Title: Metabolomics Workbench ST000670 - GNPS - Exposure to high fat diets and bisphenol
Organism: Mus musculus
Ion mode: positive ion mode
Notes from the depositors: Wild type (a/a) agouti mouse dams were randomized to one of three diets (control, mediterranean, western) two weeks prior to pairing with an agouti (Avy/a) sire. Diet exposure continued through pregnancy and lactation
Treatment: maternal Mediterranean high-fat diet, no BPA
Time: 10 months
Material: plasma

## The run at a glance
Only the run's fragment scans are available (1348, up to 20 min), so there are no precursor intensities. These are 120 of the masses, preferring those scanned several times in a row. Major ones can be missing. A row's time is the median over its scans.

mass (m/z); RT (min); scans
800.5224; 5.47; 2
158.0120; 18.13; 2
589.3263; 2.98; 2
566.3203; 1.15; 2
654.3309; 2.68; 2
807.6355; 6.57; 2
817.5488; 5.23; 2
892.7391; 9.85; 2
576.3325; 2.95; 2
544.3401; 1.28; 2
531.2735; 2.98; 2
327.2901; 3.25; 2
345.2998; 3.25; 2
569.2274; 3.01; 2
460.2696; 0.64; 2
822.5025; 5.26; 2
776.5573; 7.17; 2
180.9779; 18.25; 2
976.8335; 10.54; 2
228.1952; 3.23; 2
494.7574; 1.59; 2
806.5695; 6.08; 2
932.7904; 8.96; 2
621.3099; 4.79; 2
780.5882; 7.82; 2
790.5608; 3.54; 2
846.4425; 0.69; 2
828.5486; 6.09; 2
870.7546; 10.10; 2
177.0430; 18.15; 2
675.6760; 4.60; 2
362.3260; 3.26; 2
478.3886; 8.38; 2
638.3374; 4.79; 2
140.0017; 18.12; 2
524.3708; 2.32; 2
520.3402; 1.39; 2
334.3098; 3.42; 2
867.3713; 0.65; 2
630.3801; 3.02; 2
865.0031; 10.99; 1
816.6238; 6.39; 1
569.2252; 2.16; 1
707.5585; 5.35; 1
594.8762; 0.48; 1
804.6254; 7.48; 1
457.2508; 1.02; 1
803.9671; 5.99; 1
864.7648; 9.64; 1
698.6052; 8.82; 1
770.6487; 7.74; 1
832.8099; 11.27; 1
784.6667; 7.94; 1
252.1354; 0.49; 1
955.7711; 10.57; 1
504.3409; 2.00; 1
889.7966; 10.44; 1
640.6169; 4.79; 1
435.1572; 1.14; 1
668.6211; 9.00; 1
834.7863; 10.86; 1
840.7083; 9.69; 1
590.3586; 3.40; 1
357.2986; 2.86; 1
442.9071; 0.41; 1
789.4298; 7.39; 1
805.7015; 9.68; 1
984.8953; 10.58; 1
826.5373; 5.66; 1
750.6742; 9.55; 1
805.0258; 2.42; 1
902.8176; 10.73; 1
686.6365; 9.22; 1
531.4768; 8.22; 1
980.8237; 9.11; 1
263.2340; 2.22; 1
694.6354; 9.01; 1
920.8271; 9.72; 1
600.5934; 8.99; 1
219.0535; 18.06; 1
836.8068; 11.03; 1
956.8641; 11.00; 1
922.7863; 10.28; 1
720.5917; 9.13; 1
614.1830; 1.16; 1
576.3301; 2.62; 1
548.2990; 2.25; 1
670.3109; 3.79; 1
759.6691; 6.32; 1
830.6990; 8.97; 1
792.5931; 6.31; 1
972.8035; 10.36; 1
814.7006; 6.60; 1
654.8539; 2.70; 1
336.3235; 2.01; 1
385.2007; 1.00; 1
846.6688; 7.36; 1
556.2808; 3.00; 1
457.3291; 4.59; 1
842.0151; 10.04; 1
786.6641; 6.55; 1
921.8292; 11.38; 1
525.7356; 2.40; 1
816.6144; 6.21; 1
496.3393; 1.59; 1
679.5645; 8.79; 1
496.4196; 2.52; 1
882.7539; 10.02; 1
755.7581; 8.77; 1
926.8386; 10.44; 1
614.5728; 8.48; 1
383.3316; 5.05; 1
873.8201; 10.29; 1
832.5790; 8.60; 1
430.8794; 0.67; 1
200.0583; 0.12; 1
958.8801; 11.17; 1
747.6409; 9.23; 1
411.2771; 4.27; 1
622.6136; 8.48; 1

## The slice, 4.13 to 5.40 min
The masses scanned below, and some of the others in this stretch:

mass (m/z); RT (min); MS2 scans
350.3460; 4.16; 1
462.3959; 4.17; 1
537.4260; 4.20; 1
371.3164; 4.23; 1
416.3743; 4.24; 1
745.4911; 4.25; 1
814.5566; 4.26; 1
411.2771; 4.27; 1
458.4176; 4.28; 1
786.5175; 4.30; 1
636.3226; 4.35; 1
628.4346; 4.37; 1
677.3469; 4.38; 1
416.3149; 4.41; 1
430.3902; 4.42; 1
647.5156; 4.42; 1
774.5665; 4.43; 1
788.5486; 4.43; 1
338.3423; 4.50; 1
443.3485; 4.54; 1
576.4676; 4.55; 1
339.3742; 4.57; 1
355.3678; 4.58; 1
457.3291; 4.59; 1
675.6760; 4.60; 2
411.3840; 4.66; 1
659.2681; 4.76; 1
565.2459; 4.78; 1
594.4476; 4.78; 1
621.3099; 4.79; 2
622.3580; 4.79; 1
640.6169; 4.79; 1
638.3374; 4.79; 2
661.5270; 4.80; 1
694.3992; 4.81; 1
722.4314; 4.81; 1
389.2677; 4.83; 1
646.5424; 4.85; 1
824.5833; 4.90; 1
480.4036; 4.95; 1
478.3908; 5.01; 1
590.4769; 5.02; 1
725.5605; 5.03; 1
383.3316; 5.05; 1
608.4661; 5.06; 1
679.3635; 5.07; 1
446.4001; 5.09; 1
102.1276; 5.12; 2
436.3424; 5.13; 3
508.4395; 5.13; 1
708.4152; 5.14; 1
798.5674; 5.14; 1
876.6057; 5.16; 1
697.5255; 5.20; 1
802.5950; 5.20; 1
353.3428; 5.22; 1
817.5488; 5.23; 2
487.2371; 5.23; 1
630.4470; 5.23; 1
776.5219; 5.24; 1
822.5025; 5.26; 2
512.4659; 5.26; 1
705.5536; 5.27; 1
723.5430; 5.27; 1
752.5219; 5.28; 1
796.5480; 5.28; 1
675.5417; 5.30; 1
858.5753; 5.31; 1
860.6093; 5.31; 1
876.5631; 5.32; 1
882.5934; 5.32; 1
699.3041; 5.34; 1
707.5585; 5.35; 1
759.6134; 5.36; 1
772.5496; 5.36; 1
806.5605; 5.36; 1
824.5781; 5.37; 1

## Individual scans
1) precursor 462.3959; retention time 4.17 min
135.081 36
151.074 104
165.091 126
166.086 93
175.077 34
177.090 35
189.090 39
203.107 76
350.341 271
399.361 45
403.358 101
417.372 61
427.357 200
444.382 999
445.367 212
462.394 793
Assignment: Formula C29H51NO3 ([M+H]+), rings plus double bonds: 5. No structure assigned.
Annotated peaks: 165.091: C10H13O2+ | 166.086: C9H12NO2+ | 203.107: C13H15O2+ | 350.341: C23H44NO+ | 399.361: C28H47O+ loss of CH5NO2 | 403.358: C27H47O2+ loss of C2H5NO | 417.372: C28H49O2+ loss of CH3NO | 427.357: C29H47O2+ loss of H2O + NH3 | 444.382: C29H50NO2+ loss of H2O | 445.367: C29H49O3+ loss of NH3 | 462.394: C29H52NO3+ precursor

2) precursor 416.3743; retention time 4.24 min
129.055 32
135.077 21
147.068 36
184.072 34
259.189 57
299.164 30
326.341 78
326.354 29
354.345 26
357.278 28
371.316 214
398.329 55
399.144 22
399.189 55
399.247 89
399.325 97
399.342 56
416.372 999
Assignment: Ion formula probably C24H50NO4+.

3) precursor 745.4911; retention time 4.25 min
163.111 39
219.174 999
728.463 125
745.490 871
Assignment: [M+NH4]+ of C44H61N3O6; best candidate, uncertain: CC(C)(C)c1cc(Cn2c(=O)n(Cc3cc(C(C)(C)C)c(O)c(C(C)(C)C)c3)c(=O)n(Cc3cc(C(C)(C)C)c(O)c(C(C)(C)C)c3)c2=O)ccc1O. Confidence 0.67.
Possible structures for C44H61N3O6 [M+NH4]+ (probability): CC(C)(C)c1cc(Cn2c(=O)n(Cc3cc(C(C)(C)C)c(O)c(C(C)(C)C)c3)c(=O)n(Cc3cc(C(C)(C)C)c(O)c(C(C)(C)C)c3)c2=O)ccc1O: 0.67 | not listed: 0.33
Annotated peaks: 219.174: C15H23O+ | 728.463: C44H62N3O6+ loss of NH3 | 745.490: C44H65N4O6+ precursor

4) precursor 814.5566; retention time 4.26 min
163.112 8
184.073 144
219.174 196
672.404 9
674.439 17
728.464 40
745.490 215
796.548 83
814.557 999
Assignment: Likely formula C44H80NO10P ([M+H]+, ion C44H81NO10P+). Confidence 0.76. Class: Glycerophospholipids. This scan alone may not settle the call.
Annotated peaks: 184.073: C5H15NO4P+ | 219.174: C15H23O+ | 674.439: C35H65NO9P+ | 728.464: C39H69O10P+• | 745.490: C39H72NO10P+• | 796.548: C44H79NO9P+ loss of H2O | 814.557: C44H81NO10P+ precursor

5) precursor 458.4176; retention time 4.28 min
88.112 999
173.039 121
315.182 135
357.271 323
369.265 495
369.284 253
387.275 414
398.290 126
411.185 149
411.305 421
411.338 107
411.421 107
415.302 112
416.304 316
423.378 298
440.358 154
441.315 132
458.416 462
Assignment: Ion formula probably C27H56NO4+. This scan alone may not settle the call.

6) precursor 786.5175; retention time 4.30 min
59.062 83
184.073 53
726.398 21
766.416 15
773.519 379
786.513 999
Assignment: Ion formula probably C46H68N5O6+. This ion alone may not settle the call.

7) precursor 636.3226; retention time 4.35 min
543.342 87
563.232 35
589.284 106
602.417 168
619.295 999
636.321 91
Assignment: Losses from the precursor: NH3 to 619.295. Formula candidates: C29H50NO14+, score 0.52. If right, neutral C29H46O14, [M+NH4]+. If C29H50NO14+: fragment formulas: 619.295 C29H47O14+, 589.284 C28H45O13+. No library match.

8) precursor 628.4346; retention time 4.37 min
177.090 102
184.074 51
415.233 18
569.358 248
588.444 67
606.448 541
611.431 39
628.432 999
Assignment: Ion formula probably C32H64NNaO7P+. This scan alone may not settle the call.

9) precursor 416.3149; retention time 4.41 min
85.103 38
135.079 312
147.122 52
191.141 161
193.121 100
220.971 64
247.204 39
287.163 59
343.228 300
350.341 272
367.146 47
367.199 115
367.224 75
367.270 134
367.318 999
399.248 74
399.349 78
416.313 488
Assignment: Ion formula C26H42NO3+; adduct and structure open. This scan alone may not settle the call. Some main peaks are unassigned, so the spectrum may be mixed.

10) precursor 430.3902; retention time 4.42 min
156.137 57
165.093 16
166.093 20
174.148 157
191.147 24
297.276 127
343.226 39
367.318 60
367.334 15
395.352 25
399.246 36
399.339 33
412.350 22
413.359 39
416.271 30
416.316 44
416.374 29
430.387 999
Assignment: Ion formula probably C25H52NO4+. This scan alone may not settle the call.

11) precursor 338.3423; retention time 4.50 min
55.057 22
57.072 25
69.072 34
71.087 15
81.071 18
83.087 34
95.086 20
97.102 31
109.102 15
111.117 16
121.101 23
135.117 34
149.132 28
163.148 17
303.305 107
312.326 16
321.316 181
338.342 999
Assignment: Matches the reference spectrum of FA 22:1 amide: C22H43NO, ion [M+H]+.
Annotated peaks: 81.071: C6H9+ | 83.087: C6H11+ | 95.086: C7H11+ | 97.102: C7H13+ | 109.102: C8H13+ | 111.117: C8H15+ | 121.101: C9H13+ | 135.117: C10H15+ | 149.132: C11H17+ | 163.148: C12H19+ | 303.305: C22H39+ loss of H2O + NH3 | 321.316: C22H41O+ loss of NH3 | 338.342: C22H44NO+ precursor

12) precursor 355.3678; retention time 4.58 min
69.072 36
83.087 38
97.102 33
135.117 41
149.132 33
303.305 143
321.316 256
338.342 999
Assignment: Elutes with scan 11, and the two masses fit one molecule, C22H43NO, as [M+H]+ there and [M+NH4]+ here. That would make the ion C22H47N2O+.
Annotated peaks: 135.117: C10H15+ | 338.342: C22H44NO+ loss of NH3

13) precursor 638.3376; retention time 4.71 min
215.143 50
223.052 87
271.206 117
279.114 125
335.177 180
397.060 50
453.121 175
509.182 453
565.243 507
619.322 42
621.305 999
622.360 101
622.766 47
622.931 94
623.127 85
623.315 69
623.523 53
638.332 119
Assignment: Ion formula C33H54NO7P2+; adduct and structure open. This ion alone may not settle the call.

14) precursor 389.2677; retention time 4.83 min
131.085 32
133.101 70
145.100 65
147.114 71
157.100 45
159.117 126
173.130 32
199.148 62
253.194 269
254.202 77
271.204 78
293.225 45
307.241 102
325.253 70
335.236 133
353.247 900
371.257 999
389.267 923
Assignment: Ion formula C24H37O4+; adduct and structure open. Confidence 1.00.
Annotated peaks: 133.101: C10H13+ | 159.117: C12H15+ | 199.148: C15H19+ | 253.194: C19H25+ | 271.204: C19H27O+ | 293.225: C22H29+ | 307.241: C23H31+ | 325.253: C23H33O+ loss of CH2O2 + H2O | 335.236: C24H31O+ loss of 3 H2O | 353.247: C24H33O2+ loss of 2 H2O | 371.257: C24H35O3+ loss of H2O | 389.267: C24H37O4+ precursor

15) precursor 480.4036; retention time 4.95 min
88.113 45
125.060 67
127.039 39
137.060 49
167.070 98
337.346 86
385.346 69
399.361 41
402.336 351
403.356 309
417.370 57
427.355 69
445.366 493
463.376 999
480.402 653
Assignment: Ion formula C29H54NO4+; adduct and structure open. Confidence 0.99.
Annotated peaks: 125.060: C7H9O2+ | 137.060: C8H9O2+ | 167.070: C9H11O3+ | 337.346: C23H45O+ | 385.346: C27H45O+ | 399.361: C28H47O+ | 402.336: C26H44NO2+ | 403.356: C27H47O2+ loss of C2H7NO2 | 417.370: C28H49O2+ loss of CH5NO2 | 427.355: C29H47O2+ loss of 2 H2O + NH3 | 445.366: C29H49O3+ loss of H2O + NH3 | 463.376: C29H51O4+ loss of NH3 | 480.402: C29H54NO4+ precursor

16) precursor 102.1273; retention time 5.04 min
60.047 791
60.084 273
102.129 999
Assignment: Ion formula probably C6H16N+.

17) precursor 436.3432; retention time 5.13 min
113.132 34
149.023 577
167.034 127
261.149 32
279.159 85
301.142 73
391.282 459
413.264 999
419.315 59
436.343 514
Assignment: Likely formula C26H42O4 ([M+NH4]+, ion C26H46NO4+). This scan alone may not settle the call. Confidence 0.88.
Annotated peaks: 149.023: C8H5O3+ | 167.034: C8H7O4+ | 279.159: C16H23O4+ | 391.282: C24H39O4+ loss of C2H7N | 419.315: C26H43O4+ loss of NH3 | 436.343: C26H46NO4+ precursor

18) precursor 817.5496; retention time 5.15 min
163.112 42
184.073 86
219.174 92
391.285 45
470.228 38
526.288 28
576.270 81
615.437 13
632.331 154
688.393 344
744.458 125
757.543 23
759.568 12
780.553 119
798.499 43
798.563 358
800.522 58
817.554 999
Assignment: Ion formula probably C48H73N4O7+. This scan alone may not settle the call. Confidence 0.72.
Annotated peaks: 163.112: C11H15O+ | 219.174: C15H23O+ | 470.228: C25H32N3O6+ | 526.288: C29H40N3O6+ | 576.270: C32H38N3O7+ | 632.331: C36H46N3O7+ | 688.393: C40H54N3O7+ | 744.458: C44H62N3O7+ loss of C4H11N | 800.522: C48H70N3O7+ loss of NH3 | 817.554: C48H73N4O7+ precursor

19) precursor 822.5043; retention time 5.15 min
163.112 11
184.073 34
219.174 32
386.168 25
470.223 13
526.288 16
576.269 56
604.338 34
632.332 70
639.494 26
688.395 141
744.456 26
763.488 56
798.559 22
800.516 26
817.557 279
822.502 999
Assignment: Ion formula probably C48H69N3NaO7+. This ion alone may not settle the call. Confidence 0.66.
Annotated peaks: 219.174: C15H23O+ | 470.223: C23H33N3NaO6+ | 744.456: C42H63N3NaO7+ loss of C6H6 | 822.502: C48H69N3NaO7+ precursor

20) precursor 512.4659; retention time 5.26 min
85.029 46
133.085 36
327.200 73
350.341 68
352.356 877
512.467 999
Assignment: Formula candidates: C31H62NO4+, score 0.81. If C31H62NO4+: peaks explained: 352.356 C23H46NO+, 350.341 C23H44NO+, 85.029 C4H5O2+. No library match.

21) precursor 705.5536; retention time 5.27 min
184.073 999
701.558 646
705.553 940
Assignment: Likely formula C38H77N2O7P ([M+H]+, ion C38H78N2O7P+). Confidence 0.80.
Annotated peaks: 184.073: C5H15NO4P+ | 705.553: C38H78N2O7P+ precursor

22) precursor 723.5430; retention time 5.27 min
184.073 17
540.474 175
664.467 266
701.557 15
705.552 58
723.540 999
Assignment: Likely formula C39H77N2O6P ([M+Na]+, ion C39H77N2NaO6P+). Confidence 0.83. Class: Sphingolipids.
Annotated peaks: 664.467: C36H68NNaO6P+ loss of C3H9N | 723.540: C39H77N2NaO6P+ precursor

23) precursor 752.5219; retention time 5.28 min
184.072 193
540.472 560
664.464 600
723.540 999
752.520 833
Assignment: Ion formula probably C42H75NO8P+. This scan alone may not settle the call. Confidence 0.68.
Annotated peaks: 184.072: C5H15NO4P+ | 664.464: C42H65O4P+• | 752.520: C42H75NO8P+ precursor

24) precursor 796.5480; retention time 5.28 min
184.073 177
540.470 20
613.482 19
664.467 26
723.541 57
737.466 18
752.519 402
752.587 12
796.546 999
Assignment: Likely formula C44H78NO9P ([M+H]+, ion C44H79NO9P+). Confidence 0.73.
Annotated peaks: 184.073: C5H15NO4P+ | 752.519: C42H75NO8P+ loss of C2H4O | 796.546: C44H79NO9P+ precursor

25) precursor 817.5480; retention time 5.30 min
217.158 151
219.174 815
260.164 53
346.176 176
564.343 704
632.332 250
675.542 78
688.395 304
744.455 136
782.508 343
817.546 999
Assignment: Likely formula C48H69N3O7 ([M+NH4]+, ion C48H73N4O7+). Confidence 0.74. Class: Benzene and substituted derivatives.
Possible structures for C48H69N3O7 [M+NH4]+ (probability): CC(C)(C)c1cc(Cn2c(=O)n(Cc3cc(C(C)(C)C)c(O)c(C(C)(C)C)c3)c(=O)n(C(O)c3cc(C(C)(C)C)c(O)c(C(C)(C)C)c3)c2=O)cc(C(C)(C)C)c1O (in silico): 0.12 | CC(C)(C)c1cc(Cn2c(=O)n(Cc3cc(C(C)(C)C)c(O)c(C(C)(C)C)c3)c(=O)n(Cc3cc(C(C)(C)C)c(O)c(C(C)(C)CO)c3)c2=O)cc(C(C)(C)C)c1O (in silico): 0.04 | not listed: 0.84
Annotated peaks: 217.158: C15H21O+ | 219.174: C15H23O+ | 260.164: C16H22NO2+ | 346.176: C18H24N3O4+ | 564.343: C33H46N3O5+ | 632.332: C36H46N3O7+ | 688.395: C40H54N3O7+ | 744.455: C44H62N3O7+ loss of C4H11N | 782.508: C48H68N3O6+ loss of H2O + NH3 | 817.546: C48H73N4O7+ precursor

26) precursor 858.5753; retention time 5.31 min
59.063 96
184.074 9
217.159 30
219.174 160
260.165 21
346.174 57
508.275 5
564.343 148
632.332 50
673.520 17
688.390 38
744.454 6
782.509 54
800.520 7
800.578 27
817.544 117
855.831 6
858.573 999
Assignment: Ion formula probably C50H76N5O7+. This ion alone may not settle the call. Confidence 0.72.
Annotated peaks: 217.159: C15H21O+ | 219.174: C15H23O+ | 260.165: C16H22NO2+ | 632.332: C36H46N3O7+ | 744.454: C44H62N3O7+ | 782.509: C48H68N3O6+ loss of C2H8N2O | 800.520: C48H70N3O7+ loss of C2H6N2 | 800.578: C49H76N4O5+• | 817.544: C48H73N4O7+ loss of C2H3N | 858.573: C50H76N5O7+ precursor

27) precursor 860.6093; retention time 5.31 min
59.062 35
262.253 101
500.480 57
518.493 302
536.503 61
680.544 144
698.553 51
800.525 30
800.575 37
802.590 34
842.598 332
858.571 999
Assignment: Ion formula probably C46H86NO13+.

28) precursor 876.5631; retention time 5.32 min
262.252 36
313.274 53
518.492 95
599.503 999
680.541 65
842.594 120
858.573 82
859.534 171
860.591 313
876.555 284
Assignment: phosphatidylinositol; PI 36:4; C45H79O13P; [M+NH4]+. Only the total of carbons and double bonds is known.
Annotated peaks: 313.274: C19H37O3+ | 518.492: C34H64NO2+ | 599.503: C39H67O4+ | 680.541: C40H75NO5P+ | 859.534: C45H80O13P+ loss of NH3 | 876.555: C45H83NO13P+ precursor

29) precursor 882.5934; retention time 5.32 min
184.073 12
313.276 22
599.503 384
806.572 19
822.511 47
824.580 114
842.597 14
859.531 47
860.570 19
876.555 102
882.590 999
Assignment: Likely the lipid Hex2Cer 34:2;O2 (C46H85NO13, [M+Na]+). This ion alone may not settle the call. Confidence 0.79.
Annotated peaks: 313.276: C19H37O3+ | 806.572: C44H81NNaO10+ loss of C2H4O3 | 824.580: C44H83NNaO11+ loss of C2H2O2 | 882.590: C46H85NNaO13+ precursor

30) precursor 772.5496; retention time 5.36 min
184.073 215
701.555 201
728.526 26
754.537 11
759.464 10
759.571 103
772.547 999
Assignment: Likely the lipid PC 34:3;O (C42H78NO9P, [M+H]+).

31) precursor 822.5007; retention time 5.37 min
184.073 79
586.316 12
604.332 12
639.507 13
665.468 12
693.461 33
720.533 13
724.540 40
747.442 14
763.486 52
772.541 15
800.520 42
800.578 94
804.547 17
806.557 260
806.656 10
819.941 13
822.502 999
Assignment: Comes out with scan 25, and together they fit one molecule, C48H69N3O7, as [M+NH4]+ there and [M+Na]+ here. Going by this scan only: Ion formula probably C46H74NNaO8P+. This ion alone may not settle the call.

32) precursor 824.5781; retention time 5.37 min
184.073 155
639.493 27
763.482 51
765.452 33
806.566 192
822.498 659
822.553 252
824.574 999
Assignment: Ion formula probably C46H83NO9P+. This scan alone may not settle the call.

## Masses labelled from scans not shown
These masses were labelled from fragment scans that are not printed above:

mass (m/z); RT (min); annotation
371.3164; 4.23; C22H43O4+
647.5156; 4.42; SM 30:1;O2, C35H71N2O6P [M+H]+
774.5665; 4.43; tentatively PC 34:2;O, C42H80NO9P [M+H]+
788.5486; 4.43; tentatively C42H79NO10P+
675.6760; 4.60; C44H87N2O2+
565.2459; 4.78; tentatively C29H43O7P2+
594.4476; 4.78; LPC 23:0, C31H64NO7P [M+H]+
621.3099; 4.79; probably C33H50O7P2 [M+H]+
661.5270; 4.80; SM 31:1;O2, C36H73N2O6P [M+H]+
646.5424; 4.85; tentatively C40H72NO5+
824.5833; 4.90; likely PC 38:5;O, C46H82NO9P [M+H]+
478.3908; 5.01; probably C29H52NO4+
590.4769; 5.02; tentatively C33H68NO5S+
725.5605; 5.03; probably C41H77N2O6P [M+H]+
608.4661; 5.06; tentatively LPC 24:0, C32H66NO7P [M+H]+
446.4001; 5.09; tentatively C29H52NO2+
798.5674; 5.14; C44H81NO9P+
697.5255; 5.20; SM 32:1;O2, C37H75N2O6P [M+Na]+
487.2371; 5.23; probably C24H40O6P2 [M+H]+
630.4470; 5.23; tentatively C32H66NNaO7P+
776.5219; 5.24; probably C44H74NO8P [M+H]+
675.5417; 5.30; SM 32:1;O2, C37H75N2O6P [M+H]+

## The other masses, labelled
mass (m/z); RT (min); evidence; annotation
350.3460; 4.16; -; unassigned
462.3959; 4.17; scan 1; probably C29H51NO3 [M+H]+
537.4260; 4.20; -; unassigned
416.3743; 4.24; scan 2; tentatively C24H50NO4+
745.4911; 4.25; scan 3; tentatively CC(C)(C)c1cc(Cn2c(=O)n(Cc3cc(C(C)(C)C)c(O)c(C(C)(C)C)c3)c(=O)n(Cc3cc(C(C)(C)C)c(O)c(C(C)(C)C)c3)c2=O)ccc1O, C44H61N3O6 [M+NH4]+, usually a lab contaminant
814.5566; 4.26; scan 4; probably C44H80NO10P [M+H]+
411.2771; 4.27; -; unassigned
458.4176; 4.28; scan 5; tentatively C27H56NO4+
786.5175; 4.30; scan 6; tentatively C46H68N5O6+
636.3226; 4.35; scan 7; unassigned
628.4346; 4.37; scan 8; tentatively C32H64NNaO7P+
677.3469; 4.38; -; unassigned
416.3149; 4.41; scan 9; probably C26H42NO3+ (the spectrum may be mixed)
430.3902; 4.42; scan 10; tentatively C25H52NO4+
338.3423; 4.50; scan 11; putatively FA 22:1 amide, C22H43NO [M+H]+, usually a lab contaminant
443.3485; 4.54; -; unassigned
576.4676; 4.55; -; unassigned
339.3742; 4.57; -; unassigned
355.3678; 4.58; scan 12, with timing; probably [M+NH4]+ of the molecule that gives 338.3423 (putatively FA 22:1 amide), usually a lab contaminant
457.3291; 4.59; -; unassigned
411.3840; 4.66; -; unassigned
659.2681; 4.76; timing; probably [M+K]+ of the molecule that gives 621.3099 (C33H50O7P2)
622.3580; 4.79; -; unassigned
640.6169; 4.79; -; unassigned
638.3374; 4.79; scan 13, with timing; probably [M+NH4]+ of the molecule that gives 621.3099 (C33H50O7P2)
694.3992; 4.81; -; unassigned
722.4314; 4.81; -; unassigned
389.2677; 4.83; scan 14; C24H37O4+
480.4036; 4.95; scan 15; C29H54NO4+
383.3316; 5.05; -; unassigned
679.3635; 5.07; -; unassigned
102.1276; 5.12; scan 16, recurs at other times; tentatively C6H16N+ (perhaps background, or a peak's tail)
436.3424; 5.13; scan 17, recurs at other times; probably C26H42O4 [M+NH4]+ (perhaps background, or a peak's tail)
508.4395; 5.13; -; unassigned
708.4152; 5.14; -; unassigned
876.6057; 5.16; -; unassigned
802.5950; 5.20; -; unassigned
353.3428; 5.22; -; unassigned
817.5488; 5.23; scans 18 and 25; probably C48H69N3O7 [M+NH4]+
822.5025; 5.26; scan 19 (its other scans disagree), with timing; probably [M+Na]+ of the molecule that gives 817.5488 (C48H69N3O7)
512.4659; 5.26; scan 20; unassigned
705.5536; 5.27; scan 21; probably C38H77N2O7P [M+H]+
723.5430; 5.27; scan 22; probably C39H77N2O6P [M+Na]+
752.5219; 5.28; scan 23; tentatively C42H75NO8P+
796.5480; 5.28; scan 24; probably C44H78NO9P [M+H]+
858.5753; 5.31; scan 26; tentatively C50H76N5O7+
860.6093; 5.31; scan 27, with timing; probably [M+H]+ of the molecule that gives 882.5934 (likely Hex2Cer 34:2;O2)
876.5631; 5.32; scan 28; PI 36:4, C45H79O13P [M+NH4]+
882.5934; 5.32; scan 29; likely Hex2Cer 34:2;O2, C46H85NO13 [M+Na]+
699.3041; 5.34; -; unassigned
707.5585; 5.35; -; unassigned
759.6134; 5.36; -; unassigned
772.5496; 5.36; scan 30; likely PC 34:3;O, C42H78NO9P [M+H]+
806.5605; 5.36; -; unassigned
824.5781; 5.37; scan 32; tentatively C46H83NO9P+

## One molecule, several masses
- At 4.50 min, 2 masses probably come from one molecule, putatively FA 22:1 amide (C22H43NO), usually a lab contaminant: 338.3423 [M+H]+ and 355.3678 [M+NH4]+.
- At 4.79 min, 3 masses probably come from one molecule, C33H50O7P2: 621.3099 [M+H]+, 638.3374 [M+NH4]+ and 659.2681 [M+K]+.
- At 5.23 min, 2 masses probably come from one molecule, C48H69N3O7: 817.5488 [M+NH4]+ and 822.5025 [M+Na]+.
- At 5.32 min, 2 masses probably come from one molecule, likely Hex2Cer 34:2;O2 (C46H85NO13): 882.5934 [M+Na]+ and 860.6093 [M+H]+.